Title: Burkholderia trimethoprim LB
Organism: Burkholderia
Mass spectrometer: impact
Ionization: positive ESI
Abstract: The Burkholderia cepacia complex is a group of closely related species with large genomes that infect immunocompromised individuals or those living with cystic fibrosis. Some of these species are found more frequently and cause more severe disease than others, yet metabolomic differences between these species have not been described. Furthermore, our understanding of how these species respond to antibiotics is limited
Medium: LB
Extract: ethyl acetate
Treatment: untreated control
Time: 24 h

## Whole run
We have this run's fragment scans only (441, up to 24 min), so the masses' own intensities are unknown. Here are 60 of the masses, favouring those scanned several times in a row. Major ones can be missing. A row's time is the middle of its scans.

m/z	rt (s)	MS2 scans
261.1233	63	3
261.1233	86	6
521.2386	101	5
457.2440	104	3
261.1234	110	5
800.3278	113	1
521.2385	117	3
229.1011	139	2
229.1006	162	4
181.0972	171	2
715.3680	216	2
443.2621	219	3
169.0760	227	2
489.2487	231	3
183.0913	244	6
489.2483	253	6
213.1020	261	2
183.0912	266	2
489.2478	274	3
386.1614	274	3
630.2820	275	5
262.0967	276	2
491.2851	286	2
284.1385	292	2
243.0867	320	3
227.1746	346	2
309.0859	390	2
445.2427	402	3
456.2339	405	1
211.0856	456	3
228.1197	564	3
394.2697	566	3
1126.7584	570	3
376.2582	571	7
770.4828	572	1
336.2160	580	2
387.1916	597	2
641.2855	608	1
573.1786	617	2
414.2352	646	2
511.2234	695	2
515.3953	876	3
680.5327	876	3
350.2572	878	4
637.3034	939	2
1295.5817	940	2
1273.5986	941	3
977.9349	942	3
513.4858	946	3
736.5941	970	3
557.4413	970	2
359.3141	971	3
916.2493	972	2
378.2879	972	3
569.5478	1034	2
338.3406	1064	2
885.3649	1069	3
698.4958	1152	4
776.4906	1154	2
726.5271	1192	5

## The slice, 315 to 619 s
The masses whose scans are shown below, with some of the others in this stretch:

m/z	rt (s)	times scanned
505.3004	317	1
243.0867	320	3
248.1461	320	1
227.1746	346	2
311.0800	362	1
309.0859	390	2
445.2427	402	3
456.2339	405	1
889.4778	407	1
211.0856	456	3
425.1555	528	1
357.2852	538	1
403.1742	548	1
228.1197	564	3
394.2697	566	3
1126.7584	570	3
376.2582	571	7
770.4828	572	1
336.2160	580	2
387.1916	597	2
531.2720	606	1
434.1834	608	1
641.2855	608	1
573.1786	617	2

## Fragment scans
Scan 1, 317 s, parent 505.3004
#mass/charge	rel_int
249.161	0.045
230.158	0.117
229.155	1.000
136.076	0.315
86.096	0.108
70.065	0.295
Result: Tentatively CCC(C)C(NC(=O)C1CCCN1C(=O)C(NC(=O)C(N)Cc1ccc(O)cc1)C(C)CC)C(=O)O or a related isomer (C26H40N4O6, [M+H]+). Confidence 0.53.
Fragment ions:
- 249.161 = C14H21N2O2+
- 229.155 = C11H21N2O3+
- 136.076 = C8H10NO+
- 86.096 = C5H12N+
- 70.065 = C4H8N+

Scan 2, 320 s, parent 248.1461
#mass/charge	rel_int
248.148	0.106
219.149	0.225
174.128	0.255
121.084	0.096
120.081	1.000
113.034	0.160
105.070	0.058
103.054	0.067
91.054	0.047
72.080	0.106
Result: Candidate ion formulas, none certain: C15H22NS+ 0.80. Top candidate: [M+H]+ of C15H21NS. Assuming C15H22NS+: assigned product ions: 174.128 C12H16N+, 120.081 C8H10N+, 105.070 C8H9+, 103.054 C8H7+, 91.054 C7H7+, 72.080 C4H10N+. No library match.

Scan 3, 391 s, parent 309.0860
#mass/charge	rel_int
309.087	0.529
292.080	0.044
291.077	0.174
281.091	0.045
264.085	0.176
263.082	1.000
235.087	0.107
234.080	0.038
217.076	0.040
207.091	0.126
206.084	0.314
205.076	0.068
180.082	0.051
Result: [M+H]+ of C17H12N2O4, probably Flazin, O=C(O)c1cc2c([nH]c3ccccc32)c(-c2ccc(CO)o2)n1. Confidence 0.81.
Fragment ions:
- 309.087 = precursor
- 291.077 = C17H11N2O3+ (H2O lost)
- 281.091 = C16H13N2O3+ (CO lost)
- 263.082 = C16H11N2O2+ (CH2O2 lost)
- 235.087 = C15H11N2O+ (C2H2O3 lost)
- 207.091 = C14H11N2+
- 206.084 = C14H10N2+•
- 205.076 = C14H9N2+
Structure candidates for C17H12N2O4 [M+H]+, most likely first:
- Flazin, O=C(O)c1cc2c([nH]c3ccccc32)c(-c2ccc(CO)o2)n1: 0.81
- something else: 0.19

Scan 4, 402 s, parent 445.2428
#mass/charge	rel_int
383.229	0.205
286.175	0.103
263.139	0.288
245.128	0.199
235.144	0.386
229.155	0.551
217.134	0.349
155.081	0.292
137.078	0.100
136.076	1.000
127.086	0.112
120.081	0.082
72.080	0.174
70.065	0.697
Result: Low-mass fragments fit 136.076 C8H10NO+, 127.086 C6H11N2O+, 120.081 C8H10N+, 72.080 C4H10N+, 70.065 C4H8N+. Possible markers: 136.076 (tyrosine immonium), 70.065 (proline immonium). Candidate ion formulas, none certain: C23H33N4O5+ 0.26. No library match.

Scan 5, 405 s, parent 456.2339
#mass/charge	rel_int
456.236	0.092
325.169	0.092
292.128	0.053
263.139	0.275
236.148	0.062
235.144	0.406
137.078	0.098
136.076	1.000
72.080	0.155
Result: Low-mass fragments fit 136.076 C8H10NO+, 72.080 C4H10N+. Possible markers: 136.076 (tyrosine immonium). No confident formula. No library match.

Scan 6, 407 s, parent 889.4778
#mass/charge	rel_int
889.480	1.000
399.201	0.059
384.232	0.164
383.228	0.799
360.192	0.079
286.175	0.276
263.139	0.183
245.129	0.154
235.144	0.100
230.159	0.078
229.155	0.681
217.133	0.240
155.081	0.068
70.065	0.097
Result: Tentatively CCC(C)C(NC(=O)C1CCCN1C(=O)CNC(=O)C1CCCN1C(=O)C(Cc1ccccc1)NC(=O)C1CCCN1C(=O)C(Cc1ccc(O)cc1)NC(=O)C(N)C(C)C)C(=O)O or a related isomer (C46H64N8O10, [M+H]+). Confidence 0.51.
Fragment ions:
- 889.480 = precursor
- 286.175 = C13H24N3O4+
- 263.139 = C14H19N2O3+
- 235.144 = C13H19N2O2+
- 229.155 = C11H21N2O3+
- 217.133 = C13H17N2O+
- 155.081 = C7H11N2O2+
- 70.065 = C4H8N+
Structure candidates for C46H64N8O10 [M+H]+, most likely first:
- CCC(C)C(NC(=O)C1CCCN1C(=O)CNC(=O)C1CCCN1C(=O)C(Cc1ccccc1)NC(=O)C1CCCN1C(=O)C(Cc1ccc(O)cc1)NC(=O)C(N)C(C)C)C(=O)O: 0.38
- something else: 0.62

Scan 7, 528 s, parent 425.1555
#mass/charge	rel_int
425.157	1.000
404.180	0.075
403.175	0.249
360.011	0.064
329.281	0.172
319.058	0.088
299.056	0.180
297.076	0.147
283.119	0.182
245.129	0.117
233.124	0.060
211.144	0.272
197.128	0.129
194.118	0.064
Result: Ion formula probably C22H26NaO7+. Another ion of the same compound would help confirm this.

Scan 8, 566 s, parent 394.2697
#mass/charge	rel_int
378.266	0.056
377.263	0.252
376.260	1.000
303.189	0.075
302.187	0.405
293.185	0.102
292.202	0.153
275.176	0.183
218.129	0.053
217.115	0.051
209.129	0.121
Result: C21H36N3O4+; most likely C21H35N3O4 as [M+H]+. No structure assigned. Confidence 0.81.
Fragment ions:
- 376.260 = C21H34N3O3+ (H2O lost)
- 302.187 = C19H26O3+•
- 293.185 = C16H25N2O3+
- 292.202 = C16H26N3O2+
- 275.176 = C16H23N2O2+
- 218.129 = C12H16N3O+
- 209.129 = C11H17N2O2+
Structure candidates for C21H35N3O4 [M+H]+, most likely first:
- CC(C)(C)C(=O)NCC1OC(Cc2cc(CN3CCCCC3)on2)CCC1O (in silico): 0.10
- something else: 0.90

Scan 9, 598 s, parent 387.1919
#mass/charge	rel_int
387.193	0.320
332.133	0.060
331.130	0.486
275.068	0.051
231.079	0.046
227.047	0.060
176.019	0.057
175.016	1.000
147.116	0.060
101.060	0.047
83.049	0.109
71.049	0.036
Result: Ion formula probably C21H27N2O5+. This scan alone may not settle the call. Some main peaks are unassigned, so the spectrum may be mixed.

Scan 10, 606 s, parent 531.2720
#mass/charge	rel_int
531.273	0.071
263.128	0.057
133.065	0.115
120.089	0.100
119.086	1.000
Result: Candidate ion formulas, none certain: C25H43N2O8S+ 0.64. Assuming C25H43N2O8S+: assigned product ions: 263.128 C15H19O4+, 133.065 C9H9O+, 119.086 C9H11+. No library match.

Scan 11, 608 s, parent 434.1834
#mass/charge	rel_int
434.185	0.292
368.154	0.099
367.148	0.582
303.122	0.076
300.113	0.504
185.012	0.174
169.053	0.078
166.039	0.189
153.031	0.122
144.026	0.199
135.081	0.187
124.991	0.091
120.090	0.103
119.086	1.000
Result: Low-mass fragments fit 135.081 C9H11O+, 119.086 C9H11+. No confident formula. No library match.

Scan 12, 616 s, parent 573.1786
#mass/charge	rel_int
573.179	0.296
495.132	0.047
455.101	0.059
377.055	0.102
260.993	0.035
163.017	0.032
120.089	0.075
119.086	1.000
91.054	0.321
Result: Low-mass fragments fit 119.086 C9H11+, 91.054 C7H7+. Possible markers: 91.054 (benzyl or tropylium). No confident formula. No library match.

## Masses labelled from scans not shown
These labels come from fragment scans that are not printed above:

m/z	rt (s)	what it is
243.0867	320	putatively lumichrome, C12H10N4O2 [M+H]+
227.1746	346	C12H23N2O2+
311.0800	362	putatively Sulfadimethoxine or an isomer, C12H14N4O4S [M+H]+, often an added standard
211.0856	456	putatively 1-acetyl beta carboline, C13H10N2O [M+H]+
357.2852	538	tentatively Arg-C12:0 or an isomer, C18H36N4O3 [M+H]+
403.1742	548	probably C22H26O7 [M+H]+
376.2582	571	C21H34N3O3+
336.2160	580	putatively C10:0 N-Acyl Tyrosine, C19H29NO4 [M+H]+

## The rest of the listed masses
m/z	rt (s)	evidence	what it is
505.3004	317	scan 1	tentatively CCC(C)C(NC(=O)C1CCCN1C(=O)C(NC(=O)C(N)Cc1ccc(O)cc1)C(C)CC)C(=O)O or an isomer, C26H40N4O6 [M+H]+
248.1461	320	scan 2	not assigned
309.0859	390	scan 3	likely Flazin, C17H12N2O4 [M+H]+
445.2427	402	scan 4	not assigned
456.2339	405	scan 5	not assigned
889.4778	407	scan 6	tentatively CCC(C)C(NC(=O)C1CCCN1C(=O)CNC(=O)C1CCCN1C(=O)C(Cc1ccccc1)NC(=O)C1CCCN1C(=O)C(Cc1ccc(O)cc1)NC(=O)C(N)C(C)C)C(=O)O or an isomer, C46H64N8O10 [M+H]+
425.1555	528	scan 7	tentatively C22H26NaO7+
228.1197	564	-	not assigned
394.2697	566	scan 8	probably C21H35N3O4 [M+H]+
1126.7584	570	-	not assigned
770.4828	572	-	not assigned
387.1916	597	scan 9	tentatively C21H27N2O5+ (the spectrum may be mixed)
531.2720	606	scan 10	not assigned
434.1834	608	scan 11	not assigned
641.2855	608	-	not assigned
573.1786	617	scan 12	not assigned